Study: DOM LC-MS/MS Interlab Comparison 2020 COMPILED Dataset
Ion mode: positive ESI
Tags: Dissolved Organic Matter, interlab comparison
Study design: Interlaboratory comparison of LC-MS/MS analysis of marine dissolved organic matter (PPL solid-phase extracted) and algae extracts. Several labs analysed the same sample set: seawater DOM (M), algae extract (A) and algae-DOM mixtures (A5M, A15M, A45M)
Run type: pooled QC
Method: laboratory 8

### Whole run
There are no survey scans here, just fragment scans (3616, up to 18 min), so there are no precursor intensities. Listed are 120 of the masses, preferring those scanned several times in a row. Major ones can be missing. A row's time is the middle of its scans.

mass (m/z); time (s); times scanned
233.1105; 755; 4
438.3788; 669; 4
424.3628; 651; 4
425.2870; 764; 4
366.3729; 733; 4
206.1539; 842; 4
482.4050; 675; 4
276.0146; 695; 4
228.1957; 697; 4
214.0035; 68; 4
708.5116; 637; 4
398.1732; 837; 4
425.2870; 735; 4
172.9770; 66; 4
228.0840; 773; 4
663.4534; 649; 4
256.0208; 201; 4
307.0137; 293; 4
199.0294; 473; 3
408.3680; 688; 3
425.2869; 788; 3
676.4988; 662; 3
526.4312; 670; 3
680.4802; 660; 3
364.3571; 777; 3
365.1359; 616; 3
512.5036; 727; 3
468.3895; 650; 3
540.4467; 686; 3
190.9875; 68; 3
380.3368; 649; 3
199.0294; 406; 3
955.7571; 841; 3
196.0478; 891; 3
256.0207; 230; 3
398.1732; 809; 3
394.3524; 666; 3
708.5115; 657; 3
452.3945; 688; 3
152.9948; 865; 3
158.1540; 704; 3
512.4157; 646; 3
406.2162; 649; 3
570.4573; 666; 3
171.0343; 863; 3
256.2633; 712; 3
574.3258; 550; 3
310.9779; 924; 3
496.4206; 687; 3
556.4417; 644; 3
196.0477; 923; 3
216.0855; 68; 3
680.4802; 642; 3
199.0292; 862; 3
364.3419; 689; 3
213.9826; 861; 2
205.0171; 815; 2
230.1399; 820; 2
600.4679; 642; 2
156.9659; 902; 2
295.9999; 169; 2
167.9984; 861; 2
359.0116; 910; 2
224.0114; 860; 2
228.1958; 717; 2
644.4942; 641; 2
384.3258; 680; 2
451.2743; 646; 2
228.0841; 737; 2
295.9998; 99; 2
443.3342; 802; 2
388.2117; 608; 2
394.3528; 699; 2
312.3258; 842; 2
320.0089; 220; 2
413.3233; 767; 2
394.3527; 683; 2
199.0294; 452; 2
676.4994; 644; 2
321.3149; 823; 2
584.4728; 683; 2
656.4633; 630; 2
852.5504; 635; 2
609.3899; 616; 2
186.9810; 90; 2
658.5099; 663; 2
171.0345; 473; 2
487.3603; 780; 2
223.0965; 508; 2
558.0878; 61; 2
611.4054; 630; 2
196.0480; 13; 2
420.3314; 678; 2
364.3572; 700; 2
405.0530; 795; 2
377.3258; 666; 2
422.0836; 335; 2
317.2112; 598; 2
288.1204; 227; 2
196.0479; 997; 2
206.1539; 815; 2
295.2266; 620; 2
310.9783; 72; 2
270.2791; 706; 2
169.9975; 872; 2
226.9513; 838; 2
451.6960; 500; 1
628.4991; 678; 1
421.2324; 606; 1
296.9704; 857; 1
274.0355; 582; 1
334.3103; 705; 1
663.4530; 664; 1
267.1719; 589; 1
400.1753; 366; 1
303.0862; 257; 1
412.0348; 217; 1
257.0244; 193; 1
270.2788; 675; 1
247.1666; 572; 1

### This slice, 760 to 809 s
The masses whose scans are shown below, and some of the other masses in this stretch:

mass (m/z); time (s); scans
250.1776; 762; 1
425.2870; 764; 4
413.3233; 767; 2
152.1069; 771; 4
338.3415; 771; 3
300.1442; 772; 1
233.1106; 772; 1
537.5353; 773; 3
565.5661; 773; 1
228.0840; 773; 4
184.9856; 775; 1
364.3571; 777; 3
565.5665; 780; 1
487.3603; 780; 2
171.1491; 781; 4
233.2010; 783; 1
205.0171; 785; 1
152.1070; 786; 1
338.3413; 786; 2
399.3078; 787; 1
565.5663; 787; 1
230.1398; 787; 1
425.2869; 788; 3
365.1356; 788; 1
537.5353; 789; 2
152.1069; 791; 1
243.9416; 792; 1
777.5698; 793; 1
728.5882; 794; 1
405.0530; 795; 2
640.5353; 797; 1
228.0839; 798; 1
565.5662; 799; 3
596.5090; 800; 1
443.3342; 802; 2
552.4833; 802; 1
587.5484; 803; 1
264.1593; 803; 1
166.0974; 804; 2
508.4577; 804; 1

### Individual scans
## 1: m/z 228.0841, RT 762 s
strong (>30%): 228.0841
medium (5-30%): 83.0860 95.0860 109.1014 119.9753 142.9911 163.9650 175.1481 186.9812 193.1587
Unassigned.

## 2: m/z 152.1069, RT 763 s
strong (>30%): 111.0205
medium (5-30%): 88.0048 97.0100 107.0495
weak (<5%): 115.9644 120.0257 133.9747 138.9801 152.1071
Tentative composition C9H14NO+. Some main peaks are unassigned, so the spectrum may be mixed.

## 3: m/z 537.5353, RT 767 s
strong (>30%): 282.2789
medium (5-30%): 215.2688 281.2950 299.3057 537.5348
[M+H]+ of C34H68N2O2; probably N-[2-(hexadecanoylamino)ethyl]hexadecanamide, CCCCCCCCCCCCCCCC(=O)NCCNC(=O)CCCCCCCCCCCCCCC or a near isomer. Likely class: Fatty Acyls.
Assigned peaks: 281.2950 C18H37N2+ | 282.2789 C18H36NO+ | 299.3057 C18H39N2O+ | 537.5348 precursor

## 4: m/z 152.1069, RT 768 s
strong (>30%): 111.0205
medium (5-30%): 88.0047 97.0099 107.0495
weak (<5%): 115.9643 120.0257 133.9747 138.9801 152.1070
Tentative composition C9H14NO+. Some main peaks are unassigned, so the spectrum may be mixed.

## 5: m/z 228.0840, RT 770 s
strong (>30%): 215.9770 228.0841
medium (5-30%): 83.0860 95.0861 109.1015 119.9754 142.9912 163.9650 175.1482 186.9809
Unassigned.

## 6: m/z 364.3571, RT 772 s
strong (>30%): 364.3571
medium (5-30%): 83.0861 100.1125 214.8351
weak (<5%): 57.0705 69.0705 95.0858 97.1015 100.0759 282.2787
Tentative composition C24H46NO+.

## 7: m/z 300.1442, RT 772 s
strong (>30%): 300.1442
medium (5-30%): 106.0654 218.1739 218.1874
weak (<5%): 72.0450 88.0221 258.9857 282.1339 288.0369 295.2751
Losses from the precursor: H2O to 282.1339.

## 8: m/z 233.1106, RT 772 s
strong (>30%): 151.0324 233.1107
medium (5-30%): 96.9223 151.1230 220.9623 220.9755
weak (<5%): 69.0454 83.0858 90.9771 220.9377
C13H17N2S+; most likely C13H16N2S as [M+H]+. No structure assigned.
Possible structures for C13H16N2S [M+H]+ (probability): N-Cyclohexyl-1,3-benzothiazol-2-amine, c1ccc2sc(NC3CCCCC3)nc2c1 0.16 | something else 0.84
Assigned peaks: 69.0454 C3H5N2+ | 83.0858 C6H11+ | 151.0324 C7H7N2S+ (loss of C6H10) | 151.1230 C9H15N2+ (loss of C4H2S) | 233.1107 precursor

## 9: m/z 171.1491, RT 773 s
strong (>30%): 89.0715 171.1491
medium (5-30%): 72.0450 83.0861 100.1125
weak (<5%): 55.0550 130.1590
C9H19N2O+; most likely C9H18N2O as [M+H]+. No structure assigned.
Possible structures for C9H18N2O [M+H]+ (probability): 3-Cyclohexyl-1,1-dimethylurea, CN(C)C(=O)NC1CCCCC1 0.28 | something else 0.72
Assigned peaks: 72.0450 C3H6NO+ (loss of C6H13N) | 83.0861 C6H11+ (loss of C3H8N2O) | 89.0715 C3H9N2O+ (loss of C6H10) | 100.1125 C6H14N+ (loss of C3H5NO) | 171.1491 precursor

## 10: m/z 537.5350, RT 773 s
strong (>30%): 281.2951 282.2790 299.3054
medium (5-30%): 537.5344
[M+H]+ of C34H68N2O2; probably N-[2-(hexadecanoylamino)ethyl]hexadecanamide, CCCCCCCCCCCCCCCC(=O)NCCNC(=O)CCCCCCCCCCCCCCC or a near isomer. Likely class: Fatty Acyls.
Assigned peaks: 281.2951 C18H37N2+ | 282.2790 C18H36NO+ | 537.5344 precursor

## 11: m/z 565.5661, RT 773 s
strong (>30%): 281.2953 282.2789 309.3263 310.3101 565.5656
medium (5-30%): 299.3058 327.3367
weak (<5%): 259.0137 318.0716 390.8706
[M+H]+ of C36H72N2O2; probably N-[2-(hexadecanoylamino)ethyl]octadecanamide, CCCCCCCCCCCCCCCCCC(=O)NCCNC(=O)CCCCCCCCCCCCCCC or a near isomer. Likely class: Fatty Acyls.
Assigned peaks: 281.2953 C18H37N2+ | 282.2789 C18H36NO+ | 299.3058 C18H39N2O+ | 309.3263 C20H41N2+ | 565.5656 precursor

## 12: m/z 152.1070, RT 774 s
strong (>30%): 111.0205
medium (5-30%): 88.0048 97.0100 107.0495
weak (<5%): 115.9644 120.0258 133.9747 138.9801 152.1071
Tentative composition C9H14NO+. Some main peaks are unassigned, so the spectrum may be mixed.

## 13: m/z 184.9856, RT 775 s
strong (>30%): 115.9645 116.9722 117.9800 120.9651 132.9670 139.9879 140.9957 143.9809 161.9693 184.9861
Reads as inorganic or metal-containing ion.

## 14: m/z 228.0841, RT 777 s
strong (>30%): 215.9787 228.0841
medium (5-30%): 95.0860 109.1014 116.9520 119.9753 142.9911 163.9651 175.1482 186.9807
No confident match or formula.

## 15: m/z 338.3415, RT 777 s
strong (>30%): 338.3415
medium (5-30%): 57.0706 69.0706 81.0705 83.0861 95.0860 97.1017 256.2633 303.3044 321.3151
C22H44NO+; most likely C22H43NO as [M+H]+. No structure assigned. Likely class: Fatty Acyls.
Assigned peaks: 57.0706 C4H9+ | 69.0706 C5H9+ | 81.0705 C6H9+ | 83.0861 C6H11+ | 95.0860 C7H11+ | 97.1017 C7H13+ | 256.2633 C16H34NO+ (loss of C6H10) | 321.3151 C22H41O+ (loss of NH3) | 338.3415 precursor

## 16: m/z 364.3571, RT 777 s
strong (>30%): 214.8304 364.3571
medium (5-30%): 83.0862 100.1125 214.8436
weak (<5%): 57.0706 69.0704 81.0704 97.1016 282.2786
Composition C24H46NO+; not identified further. A better scan would help confirm this.

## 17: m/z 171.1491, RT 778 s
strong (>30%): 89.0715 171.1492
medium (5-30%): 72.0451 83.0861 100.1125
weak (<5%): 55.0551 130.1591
C9H19N2O+; most likely C9H18N2O as [M+H]+. No structure assigned.
Possible structures for C9H18N2O [M+H]+ (probability): 3-Cyclohexyl-1,1-dimethylurea, CN(C)C(=O)NC1CCCCC1 0.28 | something else 0.72
Assigned peaks: 72.0451 C3H6NO+ (loss of C6H13N) | 83.0861 C6H11+ (loss of C3H8N2O) | 89.0715 C3H9N2O+ (loss of C6H10) | 100.1125 C6H14N+ (loss of C3H5NO) | 171.1492 precursor

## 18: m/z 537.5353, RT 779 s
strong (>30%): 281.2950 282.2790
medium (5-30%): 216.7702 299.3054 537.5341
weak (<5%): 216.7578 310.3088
[M+H]+ of C34H68N2O2; probably N-[2-(hexadecanoylamino)ethyl]hexadecanamide, CCCCCCCCCCCCCCCC(=O)NCCNC(=O)CCCCCCCCCCCCCCC or a near isomer.
Assigned peaks: 281.2950 C18H37N2+ | 282.2790 C18H36NO+ | 537.5341 precursor

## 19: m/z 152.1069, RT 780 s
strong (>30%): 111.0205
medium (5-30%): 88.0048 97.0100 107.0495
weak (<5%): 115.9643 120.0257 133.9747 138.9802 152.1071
Tentative composition C9H14NO+. Some main peaks are unassigned, so the spectrum may be mixed.

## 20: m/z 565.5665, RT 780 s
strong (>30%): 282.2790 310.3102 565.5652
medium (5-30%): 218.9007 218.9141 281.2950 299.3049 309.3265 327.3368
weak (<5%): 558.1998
[M+H]+ of C36H72N2O2; probably N-[2-(hexadecanoylamino)ethyl]octadecanamide, CCCCCCCCCCCCCCCCCC(=O)NCCNC(=O)CCCCCCCCCCCCCCC or a near isomer.
Assigned peaks: 281.2950 C18H37N2+ | 282.2790 C18H36NO+ | 309.3265 C20H41N2+ | 310.3102 C20H40NO+ | 327.3368 C20H43N2O+ | 565.5652 precursor

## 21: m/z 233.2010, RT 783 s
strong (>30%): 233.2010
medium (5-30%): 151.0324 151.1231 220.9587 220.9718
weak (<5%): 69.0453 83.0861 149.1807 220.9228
Unassigned.

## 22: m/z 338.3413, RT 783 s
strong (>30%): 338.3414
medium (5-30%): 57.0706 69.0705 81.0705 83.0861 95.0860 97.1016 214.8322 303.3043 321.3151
C22H44NO+; most likely C22H43NO as [M+H]+. No structure assigned. Likely class: Fatty Acyls.
Assigned peaks: 57.0706 C4H9+ | 69.0705 C5H9+ | 81.0705 C6H9+ | 83.0861 C6H11+ | 95.0860 C7H11+ | 97.1016 C7H13+ | 321.3151 C22H41O+ (loss of NH3) | 338.3414 precursor

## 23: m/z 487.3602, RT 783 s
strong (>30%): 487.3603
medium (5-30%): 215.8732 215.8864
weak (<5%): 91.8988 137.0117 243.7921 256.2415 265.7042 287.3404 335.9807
Tentative composition C25H52NaO7+. This ion alone may not settle the call.

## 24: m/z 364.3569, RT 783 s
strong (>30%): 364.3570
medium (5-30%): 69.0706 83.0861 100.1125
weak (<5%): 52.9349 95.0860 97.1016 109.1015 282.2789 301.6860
C24H46NO+; most likely C24H45NO as [M+H]+. No structure assigned.
Assigned peaks: 69.0706 C5H9+ | 83.0861 C6H11+ | 95.0860 C7H11+ | 97.1016 C7H13+ | 100.1125 C6H14N+ | 109.1015 C8H13+ | 282.2789 C18H36NO+ (loss of C6H10) | 364.3570 precursor

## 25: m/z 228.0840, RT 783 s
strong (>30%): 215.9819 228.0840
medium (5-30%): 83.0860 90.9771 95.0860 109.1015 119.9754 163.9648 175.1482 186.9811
No confident match or formula.

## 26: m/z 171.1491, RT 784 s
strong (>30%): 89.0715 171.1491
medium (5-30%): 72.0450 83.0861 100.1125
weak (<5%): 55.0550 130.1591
C9H19N2O+; most likely C9H18N2O as [M+H]+. No structure assigned.
Possible structures for C9H18N2O [M+H]+ (probability): 3-Cyclohexyl-1,1-dimethylurea, CN(C)C(=O)NC1CCCCC1 0.28 | something else 0.72
Assigned peaks: 72.0450 C3H6NO+ (loss of C6H13N) | 83.0861 C6H11+ (loss of C3H8N2O) | 89.0715 C3H9N2O+ (loss of C6H10) | 100.1125 C6H14N+ (loss of C3H5NO) | 171.1491 precursor

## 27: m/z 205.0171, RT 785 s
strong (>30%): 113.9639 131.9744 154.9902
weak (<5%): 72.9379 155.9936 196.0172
Reads as iron adduct ion (FeC7H9N4+).

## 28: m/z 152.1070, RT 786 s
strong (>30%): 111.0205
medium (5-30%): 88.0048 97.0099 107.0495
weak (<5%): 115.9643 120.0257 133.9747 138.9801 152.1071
Tentative composition C9H14NO+. Some main peaks are unassigned, so the spectrum may be mixed.

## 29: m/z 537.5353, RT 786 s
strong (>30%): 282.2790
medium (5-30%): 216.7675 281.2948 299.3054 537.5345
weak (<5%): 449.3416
[M+H]+ of C34H68N2O2; probably N-[2-(hexadecanoylamino)ethyl]hexadecanamide, CCCCCCCCCCCCCCCC(=O)NCCNC(=O)CCCCCCCCCCCCCCC or a near isomer. Likely class: Fatty Acyls.
Assigned peaks: 282.2790 C18H36NO+ | 537.5345 precursor

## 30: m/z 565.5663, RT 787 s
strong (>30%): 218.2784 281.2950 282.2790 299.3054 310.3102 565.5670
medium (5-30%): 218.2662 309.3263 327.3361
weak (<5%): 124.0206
[M+H]+ of C36H72N2O2; probably N-[2-(hexadecanoylamino)ethyl]octadecanamide, CCCCCCCCCCCCCCCCCC(=O)NCCNC(=O)CCCCCCCCCCCCCCC or a near isomer.

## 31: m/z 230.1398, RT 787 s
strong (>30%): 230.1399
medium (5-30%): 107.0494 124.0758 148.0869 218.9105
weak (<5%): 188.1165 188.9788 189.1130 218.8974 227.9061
Tentative composition C12H16N5+. This spectrum alone may not be enough to confirm it.

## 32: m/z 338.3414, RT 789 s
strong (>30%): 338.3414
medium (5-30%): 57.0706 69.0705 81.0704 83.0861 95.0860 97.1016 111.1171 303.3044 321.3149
Composition C22H44NO+; not identified further. Likely class: Fatty Acyls.
Assigned peaks: 57.0706 C4H9+ | 69.0705 C5H9+ | 81.0704 C6H9+ | 83.0861 C6H11+ | 95.0860 C7H11+ | 97.1016 C7H13+ | 111.1171 C8H15+ | 303.3044 C22H39+ (loss of H2O + NH3) | 338.3414 precursor

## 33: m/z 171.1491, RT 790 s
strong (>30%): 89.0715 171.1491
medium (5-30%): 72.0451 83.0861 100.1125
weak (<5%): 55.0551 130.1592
C9H19N2O+; most likely C9H18N2O as [M+H]+. No structure assigned.
Possible structures for C9H18N2O [M+H]+ (probability): 3-Cyclohexyl-1,1-dimethylurea, CN(C)C(=O)NC1CCCCC1 0.28 | something else 0.72
Assigned peaks: 72.0451 C3H6NO+ (loss of C6H13N) | 83.0861 C6H11+ (loss of C3H8N2O) | 89.0715 C3H9N2O+ (loss of C6H10) | 100.1125 C6H14N+ (loss of C3H5NO) | 171.1491 precursor

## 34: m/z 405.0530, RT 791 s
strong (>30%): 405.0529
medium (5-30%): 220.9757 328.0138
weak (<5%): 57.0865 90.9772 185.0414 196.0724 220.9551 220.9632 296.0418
Reads as inorganic or metal-containing ion. A better scan would help confirm this.

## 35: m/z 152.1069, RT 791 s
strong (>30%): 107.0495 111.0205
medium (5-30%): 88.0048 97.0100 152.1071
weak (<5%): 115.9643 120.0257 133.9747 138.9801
Tentative composition C9H14NO+. Some main peaks are unassigned, so the spectrum may be mixed.

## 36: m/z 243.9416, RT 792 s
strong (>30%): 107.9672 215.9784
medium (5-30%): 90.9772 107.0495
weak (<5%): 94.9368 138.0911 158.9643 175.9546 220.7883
Reads as inorganic or metal-containing ion.

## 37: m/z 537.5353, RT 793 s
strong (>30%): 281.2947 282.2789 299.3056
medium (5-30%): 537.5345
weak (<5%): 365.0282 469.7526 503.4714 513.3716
[M+H]+ of C34H68N2O2; probably N-[2-(hexadecanoylamino)ethyl]hexadecanamide, CCCCCCCCCCCCCCCC(=O)NCCNC(=O)CCCCCCCCCCCCCCC or a near isomer. Likely class: Fatty Acyls.
Assigned peaks: 282.2789 C18H36NO+ | 299.3056 C18H39N2O+ | 537.5345 precursor

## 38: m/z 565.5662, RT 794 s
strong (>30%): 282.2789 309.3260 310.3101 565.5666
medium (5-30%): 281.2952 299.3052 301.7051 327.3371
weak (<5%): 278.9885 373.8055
[M+H]+ of C36H72N2O2; probably N-[2-(hexadecanoylamino)ethyl]octadecanamide, CCCCCCCCCCCCCCCCCC(=O)NCCNC(=O)CCCCCCCCCCCCCCC or a near isomer.

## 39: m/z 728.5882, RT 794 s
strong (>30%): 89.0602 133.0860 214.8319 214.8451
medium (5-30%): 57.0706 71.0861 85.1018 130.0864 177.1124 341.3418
C38H82NO11+; most likely C38H78O11 as [M+NH4]+. No structure assigned. Likely class: Organooxygen compounds.
Possible structures for C38H78O11 [M+NH4]+ (probability): CCCCCCCCCCCCCCCCCCOCCOCCOCCOCCOCCOCCOCCOCCOCCOCCO 0.45 | something else 0.55
Assigned peaks: 57.0706 C4H9+ | 71.0861 C5H11+ | 85.1018 C6H13+ | 341.3418 C22H45O2+

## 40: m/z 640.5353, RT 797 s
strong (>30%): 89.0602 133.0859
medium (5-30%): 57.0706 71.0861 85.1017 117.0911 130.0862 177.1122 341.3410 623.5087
[M+NH4]+ of C34H70O9; a weak lead is CCCCCCCCCCCCCCCCCCOCCOCCOCCOCCOCCOCCOCCOCCO or something close to it.
Assigned peaks: 57.0706 C4H9+ | 71.0861 C5H11+ | 85.1017 C6H13+ | 117.0911 C6H13O2+

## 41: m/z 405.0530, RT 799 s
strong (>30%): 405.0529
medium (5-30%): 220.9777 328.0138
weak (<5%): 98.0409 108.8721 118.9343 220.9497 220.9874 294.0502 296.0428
Reads as inorganic or metal-containing ion.

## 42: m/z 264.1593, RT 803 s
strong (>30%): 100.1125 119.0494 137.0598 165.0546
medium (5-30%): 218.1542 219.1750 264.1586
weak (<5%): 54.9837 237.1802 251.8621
C15H22NO3+; most likely C15H21NO3 as [M+H]+. No structure assigned. Likely class: Carboxylic acids and derivatives.
Possible structures for C15H21NO3 [M+H]+ (probability): 2-(cyclohexylamino)-2-(4-hydroxyphenyl)propanoic acid, CC(NC1CCCCC1)(C(=O)O)c1ccc(O)cc1 0.21 | something else 0.79
Assigned peaks: 100.1125 C6H14N+ | 119.0494 C8H7O+ | 137.0598 C8H9O2+ | 165.0546 C9H9O3+ (loss of C6H13N) | 218.1542 C14H20NO+ (loss of CH2O2) | 264.1586 precursor

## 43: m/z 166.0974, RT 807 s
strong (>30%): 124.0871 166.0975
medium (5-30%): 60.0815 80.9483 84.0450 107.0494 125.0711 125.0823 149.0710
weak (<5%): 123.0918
C8H12N3O+; most likely C8H11N3O as [M+H]+. No structure assigned.
Possible structures for C8H11N3O [M+H]+ (probability): N-(2,5-dimethylpyrimidin-4-yl)acetamide, CC(=O)Nc1nc(C)ncc1C (in silico) 0.09 | CC(=O)Nc1cnc(C)nc1C (in silico) 0.04 | CC(=O)Nc1nc(C)cnc1C (in silico) 0.04 | something else 0.83
Assigned peaks: 84.0450 C4H6NO+ (loss of C4H6N2) | 107.0494 C7H7O+ (loss of CH5N3) | 123.0918 C7H11N2+ (loss of HNCO) | 124.0871 C6H10N3+ (loss of C2H2O) | 125.0711 C6H9N2O+ (loss of C2H3N) | 149.0710 C8H9N2O+ (loss of NH3) | 166.0975 precursor

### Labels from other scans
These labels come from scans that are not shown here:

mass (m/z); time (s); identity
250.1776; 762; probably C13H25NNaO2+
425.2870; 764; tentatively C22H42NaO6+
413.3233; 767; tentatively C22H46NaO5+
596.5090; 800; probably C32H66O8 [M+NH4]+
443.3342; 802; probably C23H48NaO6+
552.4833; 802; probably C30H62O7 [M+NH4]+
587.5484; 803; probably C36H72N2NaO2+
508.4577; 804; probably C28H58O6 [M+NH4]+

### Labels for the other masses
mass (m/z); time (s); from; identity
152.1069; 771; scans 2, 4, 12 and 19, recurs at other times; tentatively C9H14NO+ (the spectrum may be mixed) (perhaps background, or a peak's tail)
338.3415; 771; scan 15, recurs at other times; probably C22H43NO [M+H]+ (perhaps background, or a peak's tail)
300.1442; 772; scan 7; not assigned
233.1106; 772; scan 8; probably C13H16N2S [M+H]+
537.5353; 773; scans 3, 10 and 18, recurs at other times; likely N-[2-(hexadecanoylamino)ethyl]hexadecanamide or an isomer, C34H68N2O2 [M+H]+, usually a lab contaminant (perhaps background, or a peak's tail)
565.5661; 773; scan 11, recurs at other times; likely N-[2-(hexadecanoylamino)ethyl]octadecanamide or an isomer, C36H72N2O2 [M+H]+, usually a lab contaminant (perhaps background, or a peak's tail)
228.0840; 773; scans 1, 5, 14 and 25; not assigned
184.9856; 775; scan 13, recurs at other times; probably an inorganic or metal-containing ion (perhaps background, or a peak's tail)
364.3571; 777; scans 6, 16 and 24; probably C24H45NO [M+H]+
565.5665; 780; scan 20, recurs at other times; likely N-[2-(hexadecanoylamino)ethyl]octadecanamide or an isomer, C36H72N2O2 [M+H]+, usually a lab contaminant (perhaps background, or a peak's tail)
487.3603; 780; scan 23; tentatively C25H52NaO7+
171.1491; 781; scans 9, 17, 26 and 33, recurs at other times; probably C9H18N2O [M+H]+ (perhaps background, or a peak's tail)
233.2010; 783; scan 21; not assigned
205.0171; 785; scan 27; probably an iron adduct ion
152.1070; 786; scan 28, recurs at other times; tentatively C9H14NO+ (the spectrum may be mixed) (perhaps background, or a peak's tail)
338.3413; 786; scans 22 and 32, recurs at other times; probably C22H43NO [M+H]+ (perhaps background, or a peak's tail)
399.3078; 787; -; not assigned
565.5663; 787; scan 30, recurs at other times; likely N-[2-(hexadecanoylamino)ethyl]octadecanamide or an isomer, C36H72N2O2 [M+H]+, usually a lab contaminant (perhaps background, or a peak's tail)
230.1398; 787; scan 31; tentatively C12H16N5+
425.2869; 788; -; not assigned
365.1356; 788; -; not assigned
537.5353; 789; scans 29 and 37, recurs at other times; likely N-[2-(hexadecanoylamino)ethyl]hexadecanamide or an isomer, C34H68N2O2 [M+H]+, usually a lab contaminant (perhaps background, or a peak's tail)
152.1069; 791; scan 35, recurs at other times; tentatively C9H14NO+ (the spectrum may be mixed) (perhaps background, or a peak's tail)
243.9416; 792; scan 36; probably an inorganic or metal-containing ion
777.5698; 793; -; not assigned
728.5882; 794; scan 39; probably C38H78O11 [M+NH4]+
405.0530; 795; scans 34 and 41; probably an inorganic or metal-containing ion
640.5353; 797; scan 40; tentatively CCCCCCCCCCCCCCCCCCOCCOCCOCCOCCOCCOCCOCCOCCO or an isomer, C34H70O9 [M+NH4]+, usually a lab contaminant
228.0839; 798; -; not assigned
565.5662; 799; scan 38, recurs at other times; likely N-[2-(hexadecanoylamino)ethyl]octadecanamide or an isomer, C36H72N2O2 [M+H]+, usually a lab contaminant (perhaps background, or a peak's tail)
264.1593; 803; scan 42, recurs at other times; probably C15H21NO3 [M+H]+ (perhaps background, or a peak's tail)
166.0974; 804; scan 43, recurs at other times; probably C8H11N3O [M+H]+ (perhaps background, or a peak's tail)